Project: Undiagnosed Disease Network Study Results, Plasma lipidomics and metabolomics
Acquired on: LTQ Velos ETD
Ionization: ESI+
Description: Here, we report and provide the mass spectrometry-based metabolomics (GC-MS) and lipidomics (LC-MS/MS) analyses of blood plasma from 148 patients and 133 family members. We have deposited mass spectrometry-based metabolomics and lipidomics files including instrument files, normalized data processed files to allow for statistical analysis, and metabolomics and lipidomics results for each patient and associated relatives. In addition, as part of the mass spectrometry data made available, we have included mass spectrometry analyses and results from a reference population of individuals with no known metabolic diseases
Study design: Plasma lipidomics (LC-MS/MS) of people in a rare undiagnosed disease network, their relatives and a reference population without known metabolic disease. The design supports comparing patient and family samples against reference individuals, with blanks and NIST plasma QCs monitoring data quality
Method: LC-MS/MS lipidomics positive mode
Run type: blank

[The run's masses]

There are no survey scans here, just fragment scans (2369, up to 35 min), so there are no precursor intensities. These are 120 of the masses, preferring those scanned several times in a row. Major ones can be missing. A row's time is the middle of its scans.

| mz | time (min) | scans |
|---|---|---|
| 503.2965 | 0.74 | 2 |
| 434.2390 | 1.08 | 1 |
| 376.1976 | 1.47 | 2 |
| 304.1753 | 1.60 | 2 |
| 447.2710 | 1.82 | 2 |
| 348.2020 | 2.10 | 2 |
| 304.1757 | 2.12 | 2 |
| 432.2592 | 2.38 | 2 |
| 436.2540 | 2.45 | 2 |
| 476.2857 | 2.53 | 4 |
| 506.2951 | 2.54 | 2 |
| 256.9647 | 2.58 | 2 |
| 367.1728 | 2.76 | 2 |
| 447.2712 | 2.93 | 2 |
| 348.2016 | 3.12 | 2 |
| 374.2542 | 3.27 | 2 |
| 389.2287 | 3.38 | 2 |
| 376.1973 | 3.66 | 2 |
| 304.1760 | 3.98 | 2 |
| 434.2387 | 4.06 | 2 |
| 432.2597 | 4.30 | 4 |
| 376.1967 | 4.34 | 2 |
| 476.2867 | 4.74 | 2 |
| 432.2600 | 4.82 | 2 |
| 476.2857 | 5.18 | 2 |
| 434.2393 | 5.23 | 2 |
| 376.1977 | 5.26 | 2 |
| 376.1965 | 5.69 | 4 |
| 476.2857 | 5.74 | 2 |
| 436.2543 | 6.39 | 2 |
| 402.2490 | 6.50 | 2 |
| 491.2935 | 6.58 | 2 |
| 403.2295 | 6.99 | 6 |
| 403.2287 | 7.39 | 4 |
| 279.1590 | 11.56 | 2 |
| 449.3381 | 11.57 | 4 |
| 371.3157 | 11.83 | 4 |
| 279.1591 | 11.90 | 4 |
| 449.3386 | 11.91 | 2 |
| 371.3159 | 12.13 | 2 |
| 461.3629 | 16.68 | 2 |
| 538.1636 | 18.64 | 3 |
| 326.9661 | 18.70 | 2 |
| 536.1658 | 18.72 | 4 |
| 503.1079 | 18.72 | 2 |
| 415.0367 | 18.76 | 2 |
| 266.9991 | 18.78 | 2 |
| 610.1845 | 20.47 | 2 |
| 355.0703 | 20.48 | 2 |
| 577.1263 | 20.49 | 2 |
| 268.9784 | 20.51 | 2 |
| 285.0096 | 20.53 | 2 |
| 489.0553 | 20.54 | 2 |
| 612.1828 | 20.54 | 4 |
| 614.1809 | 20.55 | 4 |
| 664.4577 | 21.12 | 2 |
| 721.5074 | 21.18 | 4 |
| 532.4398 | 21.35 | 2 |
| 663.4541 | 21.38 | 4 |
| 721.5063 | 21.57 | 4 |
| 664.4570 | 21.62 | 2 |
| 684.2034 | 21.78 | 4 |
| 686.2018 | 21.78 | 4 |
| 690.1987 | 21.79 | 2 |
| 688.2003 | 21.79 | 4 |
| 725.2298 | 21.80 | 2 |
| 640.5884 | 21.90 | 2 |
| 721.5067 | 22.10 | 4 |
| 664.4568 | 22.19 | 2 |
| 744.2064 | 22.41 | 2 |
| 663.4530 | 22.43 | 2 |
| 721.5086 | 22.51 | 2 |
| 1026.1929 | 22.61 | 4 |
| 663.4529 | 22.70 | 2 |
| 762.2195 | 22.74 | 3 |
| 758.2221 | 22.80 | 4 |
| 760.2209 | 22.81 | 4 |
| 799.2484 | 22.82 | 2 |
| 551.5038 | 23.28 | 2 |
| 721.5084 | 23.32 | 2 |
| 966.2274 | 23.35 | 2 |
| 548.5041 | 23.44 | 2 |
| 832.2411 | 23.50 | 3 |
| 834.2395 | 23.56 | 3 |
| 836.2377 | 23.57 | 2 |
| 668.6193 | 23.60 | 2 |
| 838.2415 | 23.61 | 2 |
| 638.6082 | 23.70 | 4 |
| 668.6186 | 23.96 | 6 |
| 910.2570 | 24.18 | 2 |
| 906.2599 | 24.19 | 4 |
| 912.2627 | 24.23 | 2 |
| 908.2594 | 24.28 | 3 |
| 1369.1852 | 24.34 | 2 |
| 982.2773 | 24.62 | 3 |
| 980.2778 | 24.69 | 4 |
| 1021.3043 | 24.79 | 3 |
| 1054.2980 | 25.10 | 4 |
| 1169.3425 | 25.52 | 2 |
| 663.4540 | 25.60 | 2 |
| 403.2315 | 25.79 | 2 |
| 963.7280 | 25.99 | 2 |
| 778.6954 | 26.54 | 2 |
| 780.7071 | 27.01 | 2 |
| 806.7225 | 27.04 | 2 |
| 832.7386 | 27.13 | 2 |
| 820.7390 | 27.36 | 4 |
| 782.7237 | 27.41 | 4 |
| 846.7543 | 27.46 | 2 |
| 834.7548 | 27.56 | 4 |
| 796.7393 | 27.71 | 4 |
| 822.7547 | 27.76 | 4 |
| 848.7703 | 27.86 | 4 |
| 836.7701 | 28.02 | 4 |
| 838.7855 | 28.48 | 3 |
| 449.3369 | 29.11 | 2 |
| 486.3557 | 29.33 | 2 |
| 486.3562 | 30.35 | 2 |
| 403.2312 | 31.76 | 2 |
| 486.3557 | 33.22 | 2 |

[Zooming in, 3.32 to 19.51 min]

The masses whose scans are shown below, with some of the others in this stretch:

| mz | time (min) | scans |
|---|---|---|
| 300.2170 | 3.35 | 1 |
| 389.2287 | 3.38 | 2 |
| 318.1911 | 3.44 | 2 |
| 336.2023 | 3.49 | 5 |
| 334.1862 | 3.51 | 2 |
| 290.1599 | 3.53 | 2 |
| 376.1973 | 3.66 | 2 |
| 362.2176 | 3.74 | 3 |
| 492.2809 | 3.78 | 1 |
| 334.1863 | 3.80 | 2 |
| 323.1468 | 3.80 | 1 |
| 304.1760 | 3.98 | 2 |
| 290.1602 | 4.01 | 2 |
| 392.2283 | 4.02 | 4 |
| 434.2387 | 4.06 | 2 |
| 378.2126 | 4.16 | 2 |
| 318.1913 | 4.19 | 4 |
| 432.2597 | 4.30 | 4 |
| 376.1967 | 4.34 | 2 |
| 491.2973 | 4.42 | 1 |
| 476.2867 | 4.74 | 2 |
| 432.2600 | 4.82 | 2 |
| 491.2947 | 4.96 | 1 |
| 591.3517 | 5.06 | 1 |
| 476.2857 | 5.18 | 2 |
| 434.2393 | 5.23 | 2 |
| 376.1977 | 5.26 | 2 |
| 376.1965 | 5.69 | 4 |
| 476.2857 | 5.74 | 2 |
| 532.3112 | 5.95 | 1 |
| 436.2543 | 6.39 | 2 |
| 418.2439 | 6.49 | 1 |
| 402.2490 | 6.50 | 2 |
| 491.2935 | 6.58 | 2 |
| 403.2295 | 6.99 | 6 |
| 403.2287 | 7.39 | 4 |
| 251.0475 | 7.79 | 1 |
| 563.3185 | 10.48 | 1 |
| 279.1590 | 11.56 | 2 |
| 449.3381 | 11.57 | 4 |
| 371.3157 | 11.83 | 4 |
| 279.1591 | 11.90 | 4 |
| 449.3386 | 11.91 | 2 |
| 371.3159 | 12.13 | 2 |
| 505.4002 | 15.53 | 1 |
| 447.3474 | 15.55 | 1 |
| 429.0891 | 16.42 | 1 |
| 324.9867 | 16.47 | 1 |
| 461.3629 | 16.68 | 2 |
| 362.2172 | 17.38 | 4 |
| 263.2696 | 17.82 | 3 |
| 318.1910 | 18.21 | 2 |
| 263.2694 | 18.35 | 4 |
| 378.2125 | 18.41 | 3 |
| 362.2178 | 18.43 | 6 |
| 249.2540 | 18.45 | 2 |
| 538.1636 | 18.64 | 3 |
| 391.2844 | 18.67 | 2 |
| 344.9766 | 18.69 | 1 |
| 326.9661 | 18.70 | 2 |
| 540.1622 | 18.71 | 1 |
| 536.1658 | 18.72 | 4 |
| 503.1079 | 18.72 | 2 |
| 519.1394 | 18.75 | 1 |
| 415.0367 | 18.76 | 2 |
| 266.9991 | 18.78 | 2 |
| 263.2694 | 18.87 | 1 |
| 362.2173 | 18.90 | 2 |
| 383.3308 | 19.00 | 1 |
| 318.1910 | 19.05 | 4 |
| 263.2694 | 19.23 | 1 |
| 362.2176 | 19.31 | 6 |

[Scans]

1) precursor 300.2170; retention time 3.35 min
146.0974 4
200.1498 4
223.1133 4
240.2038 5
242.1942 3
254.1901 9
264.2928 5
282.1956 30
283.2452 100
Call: Ion formula probably C16H30NO4+. A better scan would help confirm this.

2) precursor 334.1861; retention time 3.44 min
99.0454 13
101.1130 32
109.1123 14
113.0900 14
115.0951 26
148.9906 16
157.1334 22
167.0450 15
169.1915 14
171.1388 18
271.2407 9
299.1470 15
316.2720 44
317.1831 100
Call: Composition C15H28NO7+; not identified further. A better scan would help confirm this.

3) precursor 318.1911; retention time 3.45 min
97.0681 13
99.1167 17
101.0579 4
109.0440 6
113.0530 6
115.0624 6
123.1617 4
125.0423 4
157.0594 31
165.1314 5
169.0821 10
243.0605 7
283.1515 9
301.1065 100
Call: Composition C15H28NO6+; not identified further. A better scan would help confirm this. Much of the strong signal is not assigned to this ion.

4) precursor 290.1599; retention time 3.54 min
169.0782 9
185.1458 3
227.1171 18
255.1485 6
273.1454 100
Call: Composition C13H24NO6+; not identified further. A better scan would help confirm this. Much of the strong signal is not assigned to this ion.

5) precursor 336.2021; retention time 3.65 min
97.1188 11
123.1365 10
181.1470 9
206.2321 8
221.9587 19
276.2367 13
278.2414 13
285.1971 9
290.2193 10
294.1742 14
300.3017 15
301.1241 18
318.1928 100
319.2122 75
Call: Ion formula probably C15H30NO7+. A better scan would help confirm this.

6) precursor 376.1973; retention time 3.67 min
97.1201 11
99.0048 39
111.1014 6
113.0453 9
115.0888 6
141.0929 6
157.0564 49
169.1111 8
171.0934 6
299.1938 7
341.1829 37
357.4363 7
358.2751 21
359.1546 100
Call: Composition C17H30NO8+; not identified further. A better scan would help confirm this.

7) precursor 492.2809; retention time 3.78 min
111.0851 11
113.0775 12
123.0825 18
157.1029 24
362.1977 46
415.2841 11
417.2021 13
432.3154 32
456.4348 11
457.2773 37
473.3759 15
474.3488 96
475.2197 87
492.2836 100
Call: Ion formula probably C23H42NO10+. A better scan would help confirm this.

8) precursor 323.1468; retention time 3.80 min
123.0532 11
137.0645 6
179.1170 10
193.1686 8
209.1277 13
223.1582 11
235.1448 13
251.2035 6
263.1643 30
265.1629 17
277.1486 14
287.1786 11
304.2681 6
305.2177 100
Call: Composition C15H24NaO6+; not identified further. Another ion of the same compound would help confirm this.

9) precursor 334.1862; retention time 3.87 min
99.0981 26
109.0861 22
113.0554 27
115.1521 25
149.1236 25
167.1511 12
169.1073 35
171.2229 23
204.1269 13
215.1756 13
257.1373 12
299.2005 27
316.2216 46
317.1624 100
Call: Composition C15H28NO7+; not identified further. A better scan would help confirm this. Much of the strong signal is not assigned to this ion.

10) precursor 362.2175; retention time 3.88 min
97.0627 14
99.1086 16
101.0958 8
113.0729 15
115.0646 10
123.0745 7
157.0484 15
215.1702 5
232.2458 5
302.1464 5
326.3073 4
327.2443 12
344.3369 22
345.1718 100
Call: Composition C17H32NO7+; not identified further. A better scan would help confirm this. Much of the strong signal is not assigned to this ion.

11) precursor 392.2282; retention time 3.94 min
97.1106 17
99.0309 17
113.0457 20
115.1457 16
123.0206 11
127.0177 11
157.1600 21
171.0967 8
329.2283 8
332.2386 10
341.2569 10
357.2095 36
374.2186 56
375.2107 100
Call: Ion formula probably C18H34NO8+. A better scan would help confirm this.

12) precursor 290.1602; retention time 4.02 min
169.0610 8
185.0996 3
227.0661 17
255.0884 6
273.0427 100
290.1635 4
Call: Composition C13H24NO6+; not identified further. A better scan would help confirm this. Much of the strong signal is not assigned to this ion.

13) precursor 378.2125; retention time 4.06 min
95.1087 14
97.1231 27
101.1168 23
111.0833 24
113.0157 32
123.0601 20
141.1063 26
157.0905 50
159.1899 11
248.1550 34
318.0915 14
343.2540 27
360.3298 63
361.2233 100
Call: Ion formula probably C17H32NO8+. A better scan would help confirm this. Much of the strong signal is not assigned to this ion.

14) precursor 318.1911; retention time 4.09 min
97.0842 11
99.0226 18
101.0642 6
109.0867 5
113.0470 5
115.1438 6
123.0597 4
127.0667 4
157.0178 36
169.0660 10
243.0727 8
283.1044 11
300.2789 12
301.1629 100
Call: Composition C15H28NO6+; not identified further. A better scan would help confirm this.

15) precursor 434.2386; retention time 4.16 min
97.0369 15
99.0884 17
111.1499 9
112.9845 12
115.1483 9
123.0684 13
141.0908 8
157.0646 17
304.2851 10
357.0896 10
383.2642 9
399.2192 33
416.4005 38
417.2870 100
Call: Ion formula probably C20H36NO9+. A better scan would help confirm this.

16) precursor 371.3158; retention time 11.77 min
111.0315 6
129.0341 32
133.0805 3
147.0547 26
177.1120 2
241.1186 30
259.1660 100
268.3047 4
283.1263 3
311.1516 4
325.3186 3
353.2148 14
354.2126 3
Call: Composition C22H43O4+; not identified further. A better scan would help confirm this. Much of the strong signal is not assigned to this ion.

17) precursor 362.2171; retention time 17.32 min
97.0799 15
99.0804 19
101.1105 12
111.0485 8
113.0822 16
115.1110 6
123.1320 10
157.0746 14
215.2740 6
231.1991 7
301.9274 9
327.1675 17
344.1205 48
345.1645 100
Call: Composition C17H32NO7+; not identified further. A better scan would help confirm this.

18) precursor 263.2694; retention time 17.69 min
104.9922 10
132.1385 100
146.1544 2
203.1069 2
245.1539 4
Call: Ion formula probably C14H35N2O2+.
Annotated peaks:
  132.1385: C7H18NO+

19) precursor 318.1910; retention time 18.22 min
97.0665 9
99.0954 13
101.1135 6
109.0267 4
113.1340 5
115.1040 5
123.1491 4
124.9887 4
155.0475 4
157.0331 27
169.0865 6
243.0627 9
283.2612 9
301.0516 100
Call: Composition C15H28NO6+; not identified further. A better scan would help confirm this. Much of the strong signal is not assigned to this ion.

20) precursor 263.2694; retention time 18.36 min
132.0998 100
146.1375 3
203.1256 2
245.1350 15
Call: Ion formula probably C14H35N2O2+. A better scan would help confirm this. Much of the strong signal is not assigned to this ion.

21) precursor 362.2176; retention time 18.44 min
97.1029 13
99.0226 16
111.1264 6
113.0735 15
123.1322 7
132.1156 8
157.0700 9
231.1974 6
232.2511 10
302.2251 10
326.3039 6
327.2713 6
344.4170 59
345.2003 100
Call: Composition C17H32NO7+; not identified further. A better scan would help confirm this.

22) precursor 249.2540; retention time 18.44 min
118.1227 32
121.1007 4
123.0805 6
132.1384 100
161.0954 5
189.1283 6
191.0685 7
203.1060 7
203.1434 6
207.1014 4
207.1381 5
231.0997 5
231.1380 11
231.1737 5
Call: Small ions: 132.1384 C7H18NO+, 118.1227 C6H16NO+.

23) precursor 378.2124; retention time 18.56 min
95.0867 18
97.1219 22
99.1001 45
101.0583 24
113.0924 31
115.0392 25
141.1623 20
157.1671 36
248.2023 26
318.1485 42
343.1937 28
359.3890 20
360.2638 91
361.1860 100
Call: Losses from the precursor: NH3 to 361.1860. Small ions: 115.0392 C5H7O3+.

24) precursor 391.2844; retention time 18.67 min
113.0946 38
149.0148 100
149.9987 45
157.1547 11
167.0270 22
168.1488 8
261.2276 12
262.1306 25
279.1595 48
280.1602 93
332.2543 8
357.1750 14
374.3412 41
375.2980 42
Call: Ion formula probably C24H39O4+. Much of the strong signal is not assigned to this ion.

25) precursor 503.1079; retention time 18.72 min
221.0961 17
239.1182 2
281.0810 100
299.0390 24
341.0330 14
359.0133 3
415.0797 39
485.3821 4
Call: Reads as siloxane background ion. A better scan would help confirm this.

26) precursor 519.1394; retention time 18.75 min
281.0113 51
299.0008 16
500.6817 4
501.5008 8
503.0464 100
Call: Reads as siloxane background ion. A better scan would help confirm this.

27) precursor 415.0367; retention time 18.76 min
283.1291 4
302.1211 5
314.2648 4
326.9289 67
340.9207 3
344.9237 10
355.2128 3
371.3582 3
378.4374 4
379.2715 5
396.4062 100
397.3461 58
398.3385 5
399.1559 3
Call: Reads as inorganic or metal-containing ion. A better scan would help confirm this.

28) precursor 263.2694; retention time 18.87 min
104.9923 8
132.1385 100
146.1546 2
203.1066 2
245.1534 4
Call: Ion formula probably C14H35N2O2+.
Annotated peaks:
  132.1385: C7H18NO+

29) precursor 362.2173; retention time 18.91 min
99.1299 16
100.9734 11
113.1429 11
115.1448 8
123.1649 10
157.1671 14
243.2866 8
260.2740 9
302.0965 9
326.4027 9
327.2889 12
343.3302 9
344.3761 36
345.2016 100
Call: Composition C17H32NO7+; not identified further. A better scan would help confirm this.

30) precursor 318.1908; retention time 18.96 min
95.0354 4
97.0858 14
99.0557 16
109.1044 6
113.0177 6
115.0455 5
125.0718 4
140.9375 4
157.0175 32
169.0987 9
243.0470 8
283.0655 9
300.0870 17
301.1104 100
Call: Composition C15H28NO6+; not identified further. A better scan would help confirm this. Much of the strong signal is not assigned to this ion.

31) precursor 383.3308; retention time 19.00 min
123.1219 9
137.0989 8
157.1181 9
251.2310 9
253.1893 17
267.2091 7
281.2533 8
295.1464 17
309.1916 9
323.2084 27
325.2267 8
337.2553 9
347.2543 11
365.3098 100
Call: Ion formula probably C27H43O+. A better scan would help confirm this.

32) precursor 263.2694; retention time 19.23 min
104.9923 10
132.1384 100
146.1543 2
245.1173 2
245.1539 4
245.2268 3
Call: Ion formula probably C14H35N2O2+.
Annotated peaks:
  132.1384: C7H18NO+

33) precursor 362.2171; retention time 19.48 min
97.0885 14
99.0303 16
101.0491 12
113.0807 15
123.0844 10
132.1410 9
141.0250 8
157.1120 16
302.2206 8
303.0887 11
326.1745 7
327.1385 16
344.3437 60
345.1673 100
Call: Composition C17H32NO7+; not identified further. A better scan would help confirm this.

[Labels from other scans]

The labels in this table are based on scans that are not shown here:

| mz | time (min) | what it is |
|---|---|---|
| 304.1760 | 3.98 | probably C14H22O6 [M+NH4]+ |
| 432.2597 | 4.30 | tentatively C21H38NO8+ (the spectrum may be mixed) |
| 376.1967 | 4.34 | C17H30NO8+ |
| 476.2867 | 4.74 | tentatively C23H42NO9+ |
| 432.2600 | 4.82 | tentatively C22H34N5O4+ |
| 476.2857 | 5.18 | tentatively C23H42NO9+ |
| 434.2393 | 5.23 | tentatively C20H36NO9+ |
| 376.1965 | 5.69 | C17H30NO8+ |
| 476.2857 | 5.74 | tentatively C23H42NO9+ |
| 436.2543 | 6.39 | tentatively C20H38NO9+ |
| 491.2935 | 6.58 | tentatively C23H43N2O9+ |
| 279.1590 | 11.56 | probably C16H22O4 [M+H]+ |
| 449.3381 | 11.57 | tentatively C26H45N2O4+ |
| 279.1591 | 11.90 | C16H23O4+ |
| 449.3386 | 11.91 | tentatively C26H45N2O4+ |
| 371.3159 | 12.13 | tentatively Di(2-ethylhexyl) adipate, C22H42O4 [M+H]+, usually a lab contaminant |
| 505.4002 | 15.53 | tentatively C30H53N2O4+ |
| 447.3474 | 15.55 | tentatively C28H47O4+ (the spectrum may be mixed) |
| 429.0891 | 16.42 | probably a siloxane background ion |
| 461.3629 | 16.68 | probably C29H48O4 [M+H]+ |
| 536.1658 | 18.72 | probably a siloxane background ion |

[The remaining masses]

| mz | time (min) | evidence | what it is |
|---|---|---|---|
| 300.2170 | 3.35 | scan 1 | tentatively C16H30NO4+ |
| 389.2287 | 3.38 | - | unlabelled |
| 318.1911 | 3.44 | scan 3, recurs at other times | probably C15H28NO6+ (the spectrum may be mixed) (perhaps background, or a peak's tail) |
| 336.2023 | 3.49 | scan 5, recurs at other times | tentatively C15H30NO7+ (perhaps background, or a peak's tail) |
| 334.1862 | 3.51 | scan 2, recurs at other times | probably C15H28NO7+ (perhaps background, or a peak's tail) |
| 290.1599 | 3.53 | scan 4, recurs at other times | probably C13H24NO6+ (the spectrum may be mixed) (perhaps background, or a peak's tail) |
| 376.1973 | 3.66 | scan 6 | probably C17H30NO8+ |
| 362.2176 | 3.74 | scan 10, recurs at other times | probably C17H32NO7+ (the spectrum may be mixed) (perhaps background, or a peak's tail) |
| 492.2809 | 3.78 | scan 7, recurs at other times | tentatively C23H42NO10+ (perhaps background, or a peak's tail) |
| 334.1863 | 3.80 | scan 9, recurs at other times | probably C15H28NO7+ (the spectrum may be mixed) (perhaps background, or a peak's tail) |
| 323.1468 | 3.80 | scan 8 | probably C15H24NaO6+ |
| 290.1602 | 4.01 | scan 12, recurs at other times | probably C13H24NO6+ (the spectrum may be mixed) (perhaps background, or a peak's tail) |
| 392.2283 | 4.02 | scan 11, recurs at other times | tentatively C18H34NO8+ (perhaps background, or a peak's tail) |
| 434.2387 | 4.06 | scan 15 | tentatively C20H36NO9+ |
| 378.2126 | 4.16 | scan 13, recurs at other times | tentatively C17H32NO8+ (the spectrum may be mixed) (perhaps background, or a peak's tail) |
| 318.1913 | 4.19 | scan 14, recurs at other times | probably C15H28NO6+ (perhaps background, or a peak's tail) |
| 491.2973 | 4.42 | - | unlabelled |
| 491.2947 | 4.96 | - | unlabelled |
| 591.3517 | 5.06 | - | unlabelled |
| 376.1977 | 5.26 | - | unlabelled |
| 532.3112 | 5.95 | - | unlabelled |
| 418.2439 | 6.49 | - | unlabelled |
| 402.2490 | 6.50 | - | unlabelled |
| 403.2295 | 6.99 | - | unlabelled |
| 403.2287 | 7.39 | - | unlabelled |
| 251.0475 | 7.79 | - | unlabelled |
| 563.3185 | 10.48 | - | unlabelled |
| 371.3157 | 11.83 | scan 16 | probably C22H43O4+ (the spectrum may be mixed) |
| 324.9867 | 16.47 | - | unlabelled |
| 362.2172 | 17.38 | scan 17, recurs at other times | probably C17H32NO7+ (perhaps background, or a peak's tail) |
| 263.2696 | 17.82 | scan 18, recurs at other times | tentatively C14H35N2O2+ (perhaps background, or a peak's tail) |
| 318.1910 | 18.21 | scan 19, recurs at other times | probably C15H28NO6+ (the spectrum may be mixed) (perhaps background, or a peak's tail) |
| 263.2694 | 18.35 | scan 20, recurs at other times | tentatively C14H35N2O2+ (the spectrum may be mixed) (perhaps background, or a peak's tail) |
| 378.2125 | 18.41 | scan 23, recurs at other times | unlabelled (perhaps background, or a peak's tail) |
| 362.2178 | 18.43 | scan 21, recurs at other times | probably C17H32NO7+ (perhaps background, or a peak's tail) |
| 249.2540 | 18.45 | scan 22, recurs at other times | unlabelled (perhaps background, or a peak's tail) |
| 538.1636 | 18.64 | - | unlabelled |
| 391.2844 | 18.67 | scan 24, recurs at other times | tentatively C24H39O4+ (the spectrum may be mixed) (perhaps background, or a peak's tail) |
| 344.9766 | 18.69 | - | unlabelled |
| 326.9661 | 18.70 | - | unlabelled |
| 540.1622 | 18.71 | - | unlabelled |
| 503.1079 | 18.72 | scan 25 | probably a siloxane background ion |
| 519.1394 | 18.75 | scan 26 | probably a siloxane background ion |
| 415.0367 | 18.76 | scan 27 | probably an inorganic or metal-containing ion |
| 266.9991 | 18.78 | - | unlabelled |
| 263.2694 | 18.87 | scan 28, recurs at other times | tentatively C14H35N2O2+ (perhaps background, or a peak's tail) |
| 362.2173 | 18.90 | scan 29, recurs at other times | probably C17H32NO7+ (perhaps background, or a peak's tail) |
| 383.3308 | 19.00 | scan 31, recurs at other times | tentatively C27H43O+ (perhaps background, or a peak's tail) |
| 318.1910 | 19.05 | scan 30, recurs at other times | probably C15H28NO6+ (the spectrum may be mixed) (perhaps background, or a peak's tail) |
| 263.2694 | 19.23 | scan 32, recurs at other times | tentatively C14H35N2O2+ (perhaps background, or a peak's tail) |
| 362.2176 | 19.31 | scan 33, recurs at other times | probably C17H32NO7+ (perhaps background, or a peak's tail) |